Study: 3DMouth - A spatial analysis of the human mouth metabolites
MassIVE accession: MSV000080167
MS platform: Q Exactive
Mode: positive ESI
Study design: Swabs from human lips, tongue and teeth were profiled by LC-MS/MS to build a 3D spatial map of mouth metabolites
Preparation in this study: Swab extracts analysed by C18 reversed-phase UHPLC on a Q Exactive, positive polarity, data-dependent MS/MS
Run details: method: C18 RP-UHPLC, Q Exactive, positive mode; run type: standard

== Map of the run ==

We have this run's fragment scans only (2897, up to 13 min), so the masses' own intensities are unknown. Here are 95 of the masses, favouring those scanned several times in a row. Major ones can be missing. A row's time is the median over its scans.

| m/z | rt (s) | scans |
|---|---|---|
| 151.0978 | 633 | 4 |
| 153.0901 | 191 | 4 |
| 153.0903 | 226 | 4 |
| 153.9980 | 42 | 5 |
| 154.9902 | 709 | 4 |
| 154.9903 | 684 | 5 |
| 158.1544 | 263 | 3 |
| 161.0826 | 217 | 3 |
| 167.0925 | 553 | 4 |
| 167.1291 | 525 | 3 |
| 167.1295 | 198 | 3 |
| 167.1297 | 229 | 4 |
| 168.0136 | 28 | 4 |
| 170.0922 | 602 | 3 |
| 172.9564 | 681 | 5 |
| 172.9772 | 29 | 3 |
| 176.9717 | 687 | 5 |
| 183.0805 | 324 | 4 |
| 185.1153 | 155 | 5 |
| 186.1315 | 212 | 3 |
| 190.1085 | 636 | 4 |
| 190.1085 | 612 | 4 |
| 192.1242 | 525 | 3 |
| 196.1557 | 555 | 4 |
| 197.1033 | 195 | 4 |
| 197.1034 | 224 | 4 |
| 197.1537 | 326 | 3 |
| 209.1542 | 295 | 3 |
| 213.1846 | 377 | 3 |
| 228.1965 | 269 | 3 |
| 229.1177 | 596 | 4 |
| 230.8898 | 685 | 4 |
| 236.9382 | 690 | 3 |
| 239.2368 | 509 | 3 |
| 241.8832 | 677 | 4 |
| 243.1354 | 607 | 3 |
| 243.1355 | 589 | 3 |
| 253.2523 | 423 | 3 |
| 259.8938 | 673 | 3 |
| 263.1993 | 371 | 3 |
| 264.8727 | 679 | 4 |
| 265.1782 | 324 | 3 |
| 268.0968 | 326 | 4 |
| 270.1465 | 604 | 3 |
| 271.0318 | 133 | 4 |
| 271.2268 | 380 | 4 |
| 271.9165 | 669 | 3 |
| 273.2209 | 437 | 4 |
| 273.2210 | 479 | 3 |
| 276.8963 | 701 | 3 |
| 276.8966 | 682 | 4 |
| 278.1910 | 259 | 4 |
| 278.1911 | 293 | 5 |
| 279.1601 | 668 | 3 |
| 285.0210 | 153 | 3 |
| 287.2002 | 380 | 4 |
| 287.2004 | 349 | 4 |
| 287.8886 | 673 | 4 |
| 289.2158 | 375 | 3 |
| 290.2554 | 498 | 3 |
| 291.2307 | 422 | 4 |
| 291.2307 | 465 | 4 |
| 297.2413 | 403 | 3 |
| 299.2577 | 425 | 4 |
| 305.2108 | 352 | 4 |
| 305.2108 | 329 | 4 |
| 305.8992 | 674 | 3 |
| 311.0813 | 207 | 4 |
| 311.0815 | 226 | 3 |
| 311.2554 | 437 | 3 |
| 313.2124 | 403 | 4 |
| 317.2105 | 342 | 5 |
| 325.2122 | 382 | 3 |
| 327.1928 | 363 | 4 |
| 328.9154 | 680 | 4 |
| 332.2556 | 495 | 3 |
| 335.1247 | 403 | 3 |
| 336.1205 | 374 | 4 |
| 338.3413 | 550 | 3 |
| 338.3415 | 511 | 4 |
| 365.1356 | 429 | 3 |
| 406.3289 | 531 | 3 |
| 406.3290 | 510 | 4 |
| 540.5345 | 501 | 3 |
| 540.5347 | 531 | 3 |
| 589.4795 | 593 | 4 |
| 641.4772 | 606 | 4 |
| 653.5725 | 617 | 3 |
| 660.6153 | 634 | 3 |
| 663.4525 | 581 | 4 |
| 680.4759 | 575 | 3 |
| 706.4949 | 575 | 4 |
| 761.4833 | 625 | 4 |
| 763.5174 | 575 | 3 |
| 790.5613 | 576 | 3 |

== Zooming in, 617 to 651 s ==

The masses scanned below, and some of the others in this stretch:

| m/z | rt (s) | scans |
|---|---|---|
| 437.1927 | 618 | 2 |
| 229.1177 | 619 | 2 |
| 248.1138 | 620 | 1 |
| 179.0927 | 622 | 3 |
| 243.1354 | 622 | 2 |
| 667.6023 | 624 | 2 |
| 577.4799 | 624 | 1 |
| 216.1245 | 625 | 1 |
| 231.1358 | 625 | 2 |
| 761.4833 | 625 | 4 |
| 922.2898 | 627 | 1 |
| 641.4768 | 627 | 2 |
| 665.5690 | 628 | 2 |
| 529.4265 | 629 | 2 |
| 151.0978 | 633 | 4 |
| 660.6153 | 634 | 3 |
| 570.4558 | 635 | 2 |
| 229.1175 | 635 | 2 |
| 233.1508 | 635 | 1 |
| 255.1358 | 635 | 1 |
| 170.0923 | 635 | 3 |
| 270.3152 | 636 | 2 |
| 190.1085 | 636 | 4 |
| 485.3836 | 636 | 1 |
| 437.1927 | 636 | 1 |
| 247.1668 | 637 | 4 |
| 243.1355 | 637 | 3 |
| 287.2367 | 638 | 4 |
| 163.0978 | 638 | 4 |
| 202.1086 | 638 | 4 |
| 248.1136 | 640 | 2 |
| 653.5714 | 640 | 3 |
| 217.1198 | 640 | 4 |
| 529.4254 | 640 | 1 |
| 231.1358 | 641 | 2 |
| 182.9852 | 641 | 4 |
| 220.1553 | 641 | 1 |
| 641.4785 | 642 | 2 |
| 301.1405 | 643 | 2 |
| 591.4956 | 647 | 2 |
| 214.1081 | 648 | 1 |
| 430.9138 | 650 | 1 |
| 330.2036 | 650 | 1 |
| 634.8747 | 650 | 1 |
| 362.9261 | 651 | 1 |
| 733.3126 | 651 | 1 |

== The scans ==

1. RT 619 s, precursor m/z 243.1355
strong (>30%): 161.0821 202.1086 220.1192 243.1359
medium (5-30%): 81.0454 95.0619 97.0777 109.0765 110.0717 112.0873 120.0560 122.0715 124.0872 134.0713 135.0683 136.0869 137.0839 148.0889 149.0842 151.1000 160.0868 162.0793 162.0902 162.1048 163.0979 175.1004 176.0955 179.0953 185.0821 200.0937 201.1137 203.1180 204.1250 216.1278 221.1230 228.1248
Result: Ion formula C12H15N6+; adduct and structure open. Another ion of the same compound would help confirm this. Estimated probability 0.97.
Peaks:
243.1359 C12H15N6+ (precursor)
204.1250 C10H14N5+ (C2HN lost)
203.1180 C10H13N5+•
202.1086 C10H12N5+ (C2H3N lost)
201.1137 C11H13N4+ (CH2N2 lost)
200.0937 C10H10N5+ (C2H5N lost)
185.0821 C10H9N4+ (C2H6N2 lost)
163.0979 C8H11N4+ (C4H4N2 lost)
161.0821 C8H9N4+ (C4H6N2 lost)
160.0868 C9H10N3+ (C3H5N3 lost)
136.0869 C7H10N3+ (C5H5N3 lost)
134.0713 C7H8N3+ (C5H7N3 lost)
124.0872 C6H10N3+ (C6H5N3 lost)
122.0715 C6H8N3+ (C6H7N3 lost)
120.0560 C6H6N3+ (C6H9N3 lost)
112.0873 C5H10N3+ (C7H5N3 lost)
110.0717 C5H8N3+ (C7H7N3 lost)
109.0765 C6H9N2+ (C6H6N4 lost)
81.0454 C4H5N2+ (C8H10N4 lost)

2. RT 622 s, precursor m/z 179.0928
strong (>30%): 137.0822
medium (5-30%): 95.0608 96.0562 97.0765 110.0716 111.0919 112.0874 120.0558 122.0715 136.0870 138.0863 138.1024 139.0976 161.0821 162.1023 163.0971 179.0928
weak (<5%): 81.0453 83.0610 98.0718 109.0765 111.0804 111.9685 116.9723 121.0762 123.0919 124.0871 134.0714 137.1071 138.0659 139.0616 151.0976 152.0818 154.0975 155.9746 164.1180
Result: Ion formula C8H11N4O+; adduct and structure open. Estimated probability 0.96.
Peaks:
179.0928 C8H11N4O+ (precursor)
161.0821 C8H9N4+ (H2O lost)
137.0822 C6H9N4+ (C2H2O lost)
136.0870 C7H10N3+ (HNCO lost)
122.0715 C6H8N3+ (C2H3NO lost)
121.0762 C7H9N2+ (CH2N2O lost)
120.0558 C6H6N3+ (C2H5NO lost)
112.0874 C5H10N3+ (C3HNO lost)
111.0919 C6H11N2+ (C2N2O lost)
110.0716 C5H8N3+ (C3H3NO lost)
109.0765 C6H9N2+ (C2H2N2O lost)
98.0718 C4H8N3+ (C4H3NO lost)
97.0765 C5H9N2+ (C3H2N2O lost)
96.0562 C4H6N3+ (C4H5NO lost)
95.0608 C5H7N2+ (C3H4N2O lost)

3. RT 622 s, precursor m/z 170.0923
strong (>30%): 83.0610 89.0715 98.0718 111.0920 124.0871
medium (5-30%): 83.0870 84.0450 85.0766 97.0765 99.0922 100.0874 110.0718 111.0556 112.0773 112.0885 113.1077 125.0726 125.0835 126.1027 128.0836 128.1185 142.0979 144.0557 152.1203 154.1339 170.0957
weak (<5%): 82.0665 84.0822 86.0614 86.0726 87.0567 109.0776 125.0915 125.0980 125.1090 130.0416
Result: C7H12N3O2+; most likely C7H11N3O2 as [M+H]+. No structure assigned. Estimated probability 0.80.
Peaks:
142.0979 C6H12N3O+ (CO lost)
126.1027 C6H12N3+ (CO2 lost)
124.0871 C6H10N3+ (CH2O2 lost)
111.0920 C6H11N2+ (CHNO2 lost)
111.0556 C5H7N2O+ (C2H5NO lost)
110.0718 C5H8N3+ (C2H4O2 lost)
100.0874 C4H10N3+ (C3H2O2 lost)
99.0922 C5H11N2+ (C2HNO2 lost)
98.0718 C4H8N3+ (C3H4O2 lost)
97.0765 C5H9N2+ (C2H3NO2 lost)
89.0715 C3H9N2O+ (C4H3NO lost)
85.0766 C4H9N2+ (C3H3NO2 lost)
84.0450 C4H6NO+ (C3H6N2O lost)
83.0610 C4H7N2+ (C3H5NO2 lost)

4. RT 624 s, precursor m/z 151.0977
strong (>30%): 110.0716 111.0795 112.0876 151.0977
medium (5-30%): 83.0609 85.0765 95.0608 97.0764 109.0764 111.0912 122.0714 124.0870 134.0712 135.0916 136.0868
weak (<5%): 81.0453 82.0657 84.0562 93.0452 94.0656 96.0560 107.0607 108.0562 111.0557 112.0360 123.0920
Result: Ion formula C7H11N4+; adduct and structure open. Estimated probability 0.99.
Peaks:
151.0977 C7H11N4+ (precursor)
134.0712 C7H8N3+ (NH3 lost)
124.0870 C6H10N3+ (HCN lost)
122.0714 C6H8N3+ (CH3N lost)
112.0876 C5H10N3+ (C2HN lost)
111.0912 C6H11N2+ (CN2 lost)
110.0716 C5H8N3+ (C2H3N lost)
109.0764 C6H9N2+ (CH2N2 lost)
107.0607 C6H7N2+ (CH4N2 lost)
97.0764 C5H9N2+ (C2H2N2 lost)
95.0608 C5H7N2+ (C2H4N2 lost)
93.0452 C5H5N2+ (C2H6N2 lost)
85.0765 C4H9N2+ (C3H2N2 lost)
84.0562 C3H6N3+ (C4H5N lost)
83.0609 C4H7N2+ (C3H4N2 lost)

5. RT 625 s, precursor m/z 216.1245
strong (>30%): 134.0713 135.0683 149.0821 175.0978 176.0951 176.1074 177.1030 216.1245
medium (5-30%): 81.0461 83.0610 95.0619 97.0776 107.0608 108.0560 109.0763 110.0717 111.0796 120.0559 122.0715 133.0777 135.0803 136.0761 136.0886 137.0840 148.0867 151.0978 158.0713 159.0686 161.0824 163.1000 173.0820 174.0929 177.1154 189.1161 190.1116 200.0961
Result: Ion formula C11H14N5+; adduct and structure open. Another ion of the same compound would help confirm this. Estimated probability 0.94.
Peaks:
216.1245 C11H14N5+ (precursor)
175.0978 C9H11N4+ (C2H3N lost)
173.0820 C9H9N4+ (C2H5N lost)
161.0824 C8H9N4+ (C3H5N lost)
158.0713 C9H8N3+ (C2H6N2 lost)
151.0978 C7H11N4+ (C4H3N lost)
149.0821 C7H9N4+ (C4H5N lost)
148.0867 C8H10N3+ (C3H4N2 lost)
135.0803 C7H9N3+•
134.0713 C7H8N3+ (C4H6N2 lost)
122.0715 C6H8N3+ (C5H6N2 lost)
120.0559 C6H6N3+ (C5H8N2 lost)
110.0717 C5H8N3+ (C6H6N2 lost)
109.0763 C6H9N2+ (C5H5N3 lost)
108.0560 C5H6N3+ (C6H8N2 lost)
107.0608 C6H7N2+ (C5H7N3 lost)
83.0610 C4H7N2+ (C7H7N3 lost)

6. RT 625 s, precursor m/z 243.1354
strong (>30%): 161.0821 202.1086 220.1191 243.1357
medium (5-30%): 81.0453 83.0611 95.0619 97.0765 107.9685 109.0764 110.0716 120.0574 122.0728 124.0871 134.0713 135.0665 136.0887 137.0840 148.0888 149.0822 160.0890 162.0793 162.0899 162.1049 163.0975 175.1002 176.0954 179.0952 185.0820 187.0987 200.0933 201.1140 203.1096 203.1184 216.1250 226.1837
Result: Ion formula C12H15N6+; adduct and structure open. Another ion of the same compound would help confirm this. Estimated probability 0.97.
Peaks:
243.1357 C12H15N6+ (precursor)
216.1250 C11H14N5+ (HCN lost)
202.1086 C10H12N5+ (C2H3N lost)
201.1140 C11H13N4+ (CH2N2 lost)
200.0933 C10H10N5+ (C2H5N lost)
187.0987 C10H11N4+ (C2H4N2 lost)
185.0820 C10H9N4+ (C2H6N2 lost)
163.0975 C8H11N4+ (C4H4N2 lost)
161.0821 C8H9N4+ (C4H6N2 lost)
149.0822 C7H9N4+ (C5H6N2 lost)
135.0665 C6H7N4+ (C6H8N2 lost)
134.0713 C7H8N3+ (C5H7N3 lost)
124.0871 C6H10N3+ (C6H5N3 lost)
110.0716 C5H8N3+ (C7H7N3 lost)
109.0764 C6H9N2+ (C6H6N4 lost)
97.0765 C5H9N2+ (C7H6N4 lost)
83.0611 C4H7N2+ (C8H8N4 lost)
81.0453 C4H5N2+ (C8H10N4 lost)

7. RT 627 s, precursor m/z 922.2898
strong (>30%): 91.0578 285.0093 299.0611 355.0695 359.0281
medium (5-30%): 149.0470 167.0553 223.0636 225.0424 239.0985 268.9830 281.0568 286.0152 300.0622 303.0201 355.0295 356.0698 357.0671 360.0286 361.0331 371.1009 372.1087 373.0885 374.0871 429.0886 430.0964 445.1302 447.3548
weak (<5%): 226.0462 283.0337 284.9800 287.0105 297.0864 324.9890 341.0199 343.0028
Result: Reads as siloxane background ion. Estimated probability 0.95.

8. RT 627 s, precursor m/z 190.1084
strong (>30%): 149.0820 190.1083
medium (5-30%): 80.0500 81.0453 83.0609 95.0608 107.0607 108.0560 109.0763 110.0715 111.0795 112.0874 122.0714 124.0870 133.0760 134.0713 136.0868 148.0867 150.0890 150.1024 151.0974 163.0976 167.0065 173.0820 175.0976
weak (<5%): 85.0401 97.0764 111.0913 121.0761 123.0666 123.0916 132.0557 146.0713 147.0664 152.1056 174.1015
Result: Ion formula C9H12N5+; adduct and structure open. Estimated probability 0.97.
Peaks:
190.1083 C9H12N5+ (precursor)
173.0820 C9H9N4+ (NH3 lost)
163.0976 C8H11N4+ (HCN lost)
150.1024 C8H12N3+ (CN2 lost)
149.0820 C7H9N4+ (C2H3N lost)
148.0867 C8H10N3+ (CH2N2 lost)
136.0868 C7H10N3+ (C2H2N2 lost)
134.0713 C7H8N3+ (C2H4N2 lost)
133.0760 C8H9N2+ (CH3N3 lost)
132.0557 C7H6N3+ (C2H6N2 lost)
124.0870 C6H10N3+ (C3H2N2 lost)
122.0714 C6H8N3+ (C3H4N2 lost)
121.0761 C7H9N2+ (C2H3N3 lost)
112.0874 C5H10N3+ (C4H2N2 lost)
110.0715 C5H8N3+ (C4H4N2 lost)
109.0763 C6H9N2+ (C3H3N3 lost)
108.0560 C5H6N3+ (C4H6N2 lost)
107.0607 C6H7N2+ (C3H5N3 lost)
97.0764 C5H9N2+ (C4H3N3 lost)
95.0608 C5H7N2+ (C4H5N3 lost)
83.0609 C4H7N2+ (C5H5N3 lost)
81.0453 C4H5N2+ (C5H7N3 lost)
80.0500 C5H6N+ (C4H6N4 lost)

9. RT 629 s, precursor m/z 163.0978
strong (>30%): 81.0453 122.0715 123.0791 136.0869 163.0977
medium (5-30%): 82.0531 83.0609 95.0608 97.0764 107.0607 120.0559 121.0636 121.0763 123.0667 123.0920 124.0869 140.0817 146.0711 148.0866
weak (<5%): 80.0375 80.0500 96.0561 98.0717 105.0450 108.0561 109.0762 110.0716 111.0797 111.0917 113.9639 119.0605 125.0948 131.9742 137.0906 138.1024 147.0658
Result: Ion formula C8H11N4+; adduct and structure open. Estimated probability 1.00.
Peaks:
163.0977 C8H11N4+ (precursor)
146.0711 C8H8N3+ (NH3 lost)
136.0869 C7H10N3+ (HCN lost)
124.0869 C6H10N3+ (C2HN lost)
123.0920 C7H11N2+ (CN2 lost)
123.0791 C6H9N3+•
123.0667 C5H7N4+ (C3H4 lost)
122.0715 C6H8N3+ (C2H3N lost)
121.0763 C7H9N2+ (CH2N2 lost)
120.0559 C6H6N3+ (C2H5N lost)
110.0716 C5H8N3+ (C3H3N lost)
109.0762 C6H9N2+ (C2H2N2 lost)
107.0607 C6H7N2+ (C2H4N2 lost)
98.0717 C4H8N3+ (C4H3N lost)
97.0764 C5H9N2+ (C3H2N2 lost)
95.0608 C5H7N2+ (C3H4N2 lost)
83.0609 C4H7N2+ (C4H4N2 lost)
81.0453 C4H5N2+ (C4H6N2 lost)

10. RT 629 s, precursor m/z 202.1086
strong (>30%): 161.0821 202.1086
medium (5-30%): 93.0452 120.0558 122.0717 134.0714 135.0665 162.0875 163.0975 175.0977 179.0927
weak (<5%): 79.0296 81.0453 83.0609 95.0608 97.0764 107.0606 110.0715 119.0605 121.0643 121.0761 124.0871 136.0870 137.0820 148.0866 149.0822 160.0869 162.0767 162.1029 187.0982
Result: Ion formula C10H12N5+; adduct and structure open. Estimated probability 0.99.
Peaks:
202.1086 C10H12N5+ (precursor)
175.0977 C9H11N4+ (HCN lost)
163.0975 C8H11N4+ (C2HN lost)
161.0821 C8H9N4+ (C2H3N lost)
136.0870 C7H10N3+ (C3H2N2 lost)
135.0665 C6H7N4+ (C4H5N lost)
134.0714 C7H8N3+ (C3H4N2 lost)
122.0717 C6H8N3+ (C4H4N2 lost)
120.0558 C6H6N3+ (C4H6N2 lost)
95.0608 C5H7N2+ (C5H5N3 lost)
93.0452 C5H5N2+ (C5H7N3 lost)
79.0296 C4H3N2+ (C6H9N3 lost)

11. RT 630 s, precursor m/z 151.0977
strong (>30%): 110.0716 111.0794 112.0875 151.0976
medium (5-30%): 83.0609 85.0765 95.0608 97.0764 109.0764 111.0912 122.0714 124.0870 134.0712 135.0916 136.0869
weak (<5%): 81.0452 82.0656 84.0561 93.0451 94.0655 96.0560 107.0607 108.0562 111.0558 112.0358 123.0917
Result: Ion formula C7H11N4+; adduct and structure open. Estimated probability 0.99.
Peaks:
151.0976 C7H11N4+ (precursor)
134.0712 C7H8N3+ (NH3 lost)
124.0870 C6H10N3+ (HCN lost)
122.0714 C6H8N3+ (CH3N lost)
112.0875 C5H10N3+ (C2HN lost)
111.0912 C6H11N2+ (CN2 lost)
110.0716 C5H8N3+ (C2H3N lost)
109.0764 C6H9N2+ (CH2N2 lost)
97.0764 C5H9N2+ (C2H2N2 lost)
95.0608 C5H7N2+ (C2H4N2 lost)
93.0451 C5H5N2+ (C2H6N2 lost)
85.0765 C4H9N2+ (C3H2N2 lost)
84.0561 C3H6N3+ (C4H5N lost)
83.0609 C4H7N2+ (C3H4N2 lost)
82.0656 C5H8N+ (C2H3N3 lost)

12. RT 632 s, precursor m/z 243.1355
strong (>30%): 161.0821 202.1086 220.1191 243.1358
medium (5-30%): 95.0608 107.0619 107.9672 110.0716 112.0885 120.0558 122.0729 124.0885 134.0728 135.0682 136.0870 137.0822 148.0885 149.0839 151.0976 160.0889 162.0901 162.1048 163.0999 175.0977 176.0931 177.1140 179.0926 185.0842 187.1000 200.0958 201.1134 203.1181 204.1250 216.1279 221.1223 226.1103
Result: Ion formula C12H15N6+; adduct and structure open. Another ion of the same compound would help confirm this. Estimated probability 0.97.
Peaks:
243.1358 C12H15N6+ (precursor)
226.1103 C12H12N5+ (NH3 lost)
204.1250 C10H14N5+ (C2HN lost)
203.1181 C10H13N5+•
202.1086 C10H12N5+ (C2H3N lost)
201.1134 C11H13N4+ (CH2N2 lost)
176.0931 C8H10N5+ (C4H5N lost)
175.0977 C9H11N4+ (C3H4N2 lost)
161.0821 C8H9N4+ (C4H6N2 lost)
151.0976 C7H11N4+ (C5H4N2 lost)
148.0885 C8H10N3+ (C4H5N3 lost)
137.0822 C6H9N4+ (C6H6N2 lost)
136.0870 C7H10N3+ (C5H5N3 lost)
120.0558 C6H6N3+ (C6H9N3 lost)
110.0716 C5H8N3+ (C7H7N3 lost)
95.0608 C5H7N2+ (C7H8N4 lost)

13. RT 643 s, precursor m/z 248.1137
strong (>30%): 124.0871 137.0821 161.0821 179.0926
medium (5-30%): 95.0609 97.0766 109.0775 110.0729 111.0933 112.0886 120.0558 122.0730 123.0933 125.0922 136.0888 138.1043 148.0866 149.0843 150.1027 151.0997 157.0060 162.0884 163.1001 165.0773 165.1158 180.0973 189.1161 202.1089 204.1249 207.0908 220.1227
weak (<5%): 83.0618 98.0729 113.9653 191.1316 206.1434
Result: Ion formula probably C11H14N5O2+. Estimated probability 0.61.
Peaks:
204.1249 C10H14N5+ (CO2 lost)
202.1089 C10H12N5+ (CH2O2 lost)
179.0926 C8H11N4O+ (C3H3NO lost)
165.0773 C7H9N4O+ (C4H5NO lost)
161.0821 C8H9N4+ (C3H5NO2 lost)
150.1027 C8H12N3+ (C3H2N2O2 lost)
148.0866 C8H10N3+ (C3H4N2O2 lost)
137.0821 C6H9N4+ (C5H5NO2 lost)
124.0871 C6H10N3+ (C5H4N2O2 lost)
120.0558 C6H6N3+ (C5H8N2O2 lost)
97.0766 C5H9N2+ (C6H5N3O2 lost)
95.0609 C5H7N2+ (C6H7N3O2 lost)

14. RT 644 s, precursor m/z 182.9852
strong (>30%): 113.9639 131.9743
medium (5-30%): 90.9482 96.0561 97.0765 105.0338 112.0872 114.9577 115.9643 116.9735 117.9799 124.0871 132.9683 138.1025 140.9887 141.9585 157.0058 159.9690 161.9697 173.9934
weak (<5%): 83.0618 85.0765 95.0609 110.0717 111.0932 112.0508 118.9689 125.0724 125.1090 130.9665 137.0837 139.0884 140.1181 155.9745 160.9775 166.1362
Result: Reads as inorganic or metal-containing ion. Estimated probability 0.80.

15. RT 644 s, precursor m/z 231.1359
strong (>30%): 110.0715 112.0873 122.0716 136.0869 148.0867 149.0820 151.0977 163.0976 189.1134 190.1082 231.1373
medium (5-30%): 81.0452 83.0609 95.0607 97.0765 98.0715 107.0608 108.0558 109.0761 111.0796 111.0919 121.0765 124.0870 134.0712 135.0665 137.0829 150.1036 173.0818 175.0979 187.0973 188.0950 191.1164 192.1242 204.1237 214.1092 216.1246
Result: Ion formula probably C11H15N6+. Estimated probability 0.57.
Peaks:
231.1373 C11H15N6+ (precursor)
214.1092 C11H12N5+ (NH3 lost)
192.1242 C9H14N5+ (C2HN lost)
191.1164 C9H13N5+•
189.1134 C10H13N4+ (CH2N2 lost)
175.0979 C9H11N4+ (C2H4N2 lost)
163.0976 C8H11N4+ (C3H4N2 lost)
151.0977 C7H11N4+ (C4H4N2 lost)
150.1036 C8H12N3+ (C3H3N3 lost)
149.0820 C7H9N4+ (C4H6N2 lost)
148.0867 C8H10N3+ (C3H5N3 lost)
137.0829 C6H9N4+ (C5H6N2 lost)
136.0869 C7H10N3+ (C4H5N3 lost)
135.0665 C6H7N4+ (C5H8N2 lost)
134.0712 C7H8N3+ (C4H7N3 lost)
124.0870 C6H10N3+ (C5H5N3 lost)
122.0716 C6H8N3+ (C5H7N3 lost)
121.0765 C7H9N2+ (C4H6N4 lost)
112.0873 C5H10N3+ (C6H5N3 lost)
111.0919 C6H11N2+ (C5H4N4 lost)
110.0715 C5H8N3+ (C6H7N3 lost)
109.0761 C6H9N2+ (C5H6N4 lost)
108.0558 C5H6N3+ (C6H9N3 lost)
107.0608 C6H7N2+ (C5H8N4 lost)
98.0715 C4H8N3+ (C7H7N3 lost)
97.0765 C5H9N2+ (C6H6N4 lost)
95.0607 C5H7N2+ (C6H8N4 lost)
83.0609 C4H7N2+ (C7H8N4 lost)
81.0452 C4H5N2+ (C7H10N4 lost)

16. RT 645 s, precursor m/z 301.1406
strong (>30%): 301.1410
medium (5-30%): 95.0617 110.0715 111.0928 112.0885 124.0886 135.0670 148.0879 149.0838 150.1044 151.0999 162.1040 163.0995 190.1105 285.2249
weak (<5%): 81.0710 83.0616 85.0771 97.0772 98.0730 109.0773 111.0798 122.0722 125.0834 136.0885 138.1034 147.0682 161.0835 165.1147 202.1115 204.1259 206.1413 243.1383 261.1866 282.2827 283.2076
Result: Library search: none. Tentative formulas, best first: C14H17N6O2+ 0.24. Small ions: 138.1034 C7H12N3+, 135.0670 C6H7N4+, 111.0928 C6H11N2+, 110.0715 C5H8N3+. Commonly read as 110.0715 (histidine immonium), though other structures fit.

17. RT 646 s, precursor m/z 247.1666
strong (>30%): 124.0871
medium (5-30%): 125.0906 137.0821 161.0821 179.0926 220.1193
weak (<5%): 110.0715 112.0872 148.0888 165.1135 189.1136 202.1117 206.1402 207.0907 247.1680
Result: Ion formula C12H19N6+; adduct and structure open. Estimated probability 0.97.
Peaks:
247.1680 C12H19N6+ (precursor)
161.0821 C8H9N4+ (C4H10N2 lost)
137.0821 C6H9N4+ (C6H10N2 lost)
124.0871 C6H10N3+ (C6H9N3 lost)

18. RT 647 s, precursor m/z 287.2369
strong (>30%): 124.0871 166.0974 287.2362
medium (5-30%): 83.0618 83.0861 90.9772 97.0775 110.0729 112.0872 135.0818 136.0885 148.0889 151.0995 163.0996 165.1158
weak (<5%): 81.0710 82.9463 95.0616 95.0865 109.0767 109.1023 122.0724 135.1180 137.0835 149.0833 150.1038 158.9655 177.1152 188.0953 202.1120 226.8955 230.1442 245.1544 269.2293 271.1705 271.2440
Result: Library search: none. No confident formula. Small ions: 83.0861 C6H11+.

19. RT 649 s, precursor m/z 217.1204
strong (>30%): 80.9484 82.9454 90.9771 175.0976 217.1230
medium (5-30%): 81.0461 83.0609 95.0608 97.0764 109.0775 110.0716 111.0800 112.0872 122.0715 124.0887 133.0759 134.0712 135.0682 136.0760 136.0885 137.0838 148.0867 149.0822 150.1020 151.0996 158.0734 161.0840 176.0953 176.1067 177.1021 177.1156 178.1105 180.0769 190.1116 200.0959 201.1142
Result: Ion formula probably C10H13N6+. This scan alone may not settle the call. Some main peaks are unassigned, so the spectrum may be mixed.

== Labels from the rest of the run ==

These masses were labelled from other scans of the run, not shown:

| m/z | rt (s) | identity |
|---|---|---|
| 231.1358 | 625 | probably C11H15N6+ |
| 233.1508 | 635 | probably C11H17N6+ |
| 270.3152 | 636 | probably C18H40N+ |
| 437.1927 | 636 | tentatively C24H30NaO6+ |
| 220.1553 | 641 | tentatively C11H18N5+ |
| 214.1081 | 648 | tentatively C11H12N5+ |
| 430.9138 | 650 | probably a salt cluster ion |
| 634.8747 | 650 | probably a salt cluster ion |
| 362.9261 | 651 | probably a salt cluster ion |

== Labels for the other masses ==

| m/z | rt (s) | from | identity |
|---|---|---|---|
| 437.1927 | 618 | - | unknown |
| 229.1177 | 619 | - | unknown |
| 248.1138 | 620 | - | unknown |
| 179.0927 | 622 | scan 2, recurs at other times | C8H11N4O+ (perhaps background, or a peak's tail) |
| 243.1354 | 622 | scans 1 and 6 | probably C12H15N6+ |
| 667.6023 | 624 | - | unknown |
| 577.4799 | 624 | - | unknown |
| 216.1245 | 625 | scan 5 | probably C11H14N5+ |
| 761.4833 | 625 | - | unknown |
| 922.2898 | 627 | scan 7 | probably a siloxane background ion |
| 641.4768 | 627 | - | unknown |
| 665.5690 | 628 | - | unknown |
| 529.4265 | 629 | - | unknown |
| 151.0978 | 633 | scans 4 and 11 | C7H11N4+ |
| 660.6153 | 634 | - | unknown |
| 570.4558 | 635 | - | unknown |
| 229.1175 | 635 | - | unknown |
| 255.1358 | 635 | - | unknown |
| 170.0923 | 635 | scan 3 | probably C7H11N3O2 [M+H]+ |
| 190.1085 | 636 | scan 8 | C9H12N5+ |
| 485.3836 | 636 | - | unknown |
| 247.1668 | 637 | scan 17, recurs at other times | C12H19N6+ (perhaps background, or a peak's tail) |
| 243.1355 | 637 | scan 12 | probably C12H15N6+ |
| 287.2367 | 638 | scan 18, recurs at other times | unknown (perhaps background, or a peak's tail) |
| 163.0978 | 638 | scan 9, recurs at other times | C8H11N4+ (perhaps background, or a peak's tail) |
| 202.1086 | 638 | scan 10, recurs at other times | C10H12N5+ (perhaps background, or a peak's tail) |
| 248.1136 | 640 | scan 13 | tentatively C11H14N5O2+ |
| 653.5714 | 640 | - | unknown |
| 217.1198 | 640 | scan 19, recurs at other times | tentatively C10H13N6+ (the spectrum may be mixed) (perhaps background, or a peak's tail) |
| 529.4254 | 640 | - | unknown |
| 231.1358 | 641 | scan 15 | tentatively C11H15N6+ |
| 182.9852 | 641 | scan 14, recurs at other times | probably an inorganic or metal-containing ion (perhaps background, or a peak's tail) |
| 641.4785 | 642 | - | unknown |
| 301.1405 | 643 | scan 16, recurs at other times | unknown (perhaps background, or a peak's tail) |
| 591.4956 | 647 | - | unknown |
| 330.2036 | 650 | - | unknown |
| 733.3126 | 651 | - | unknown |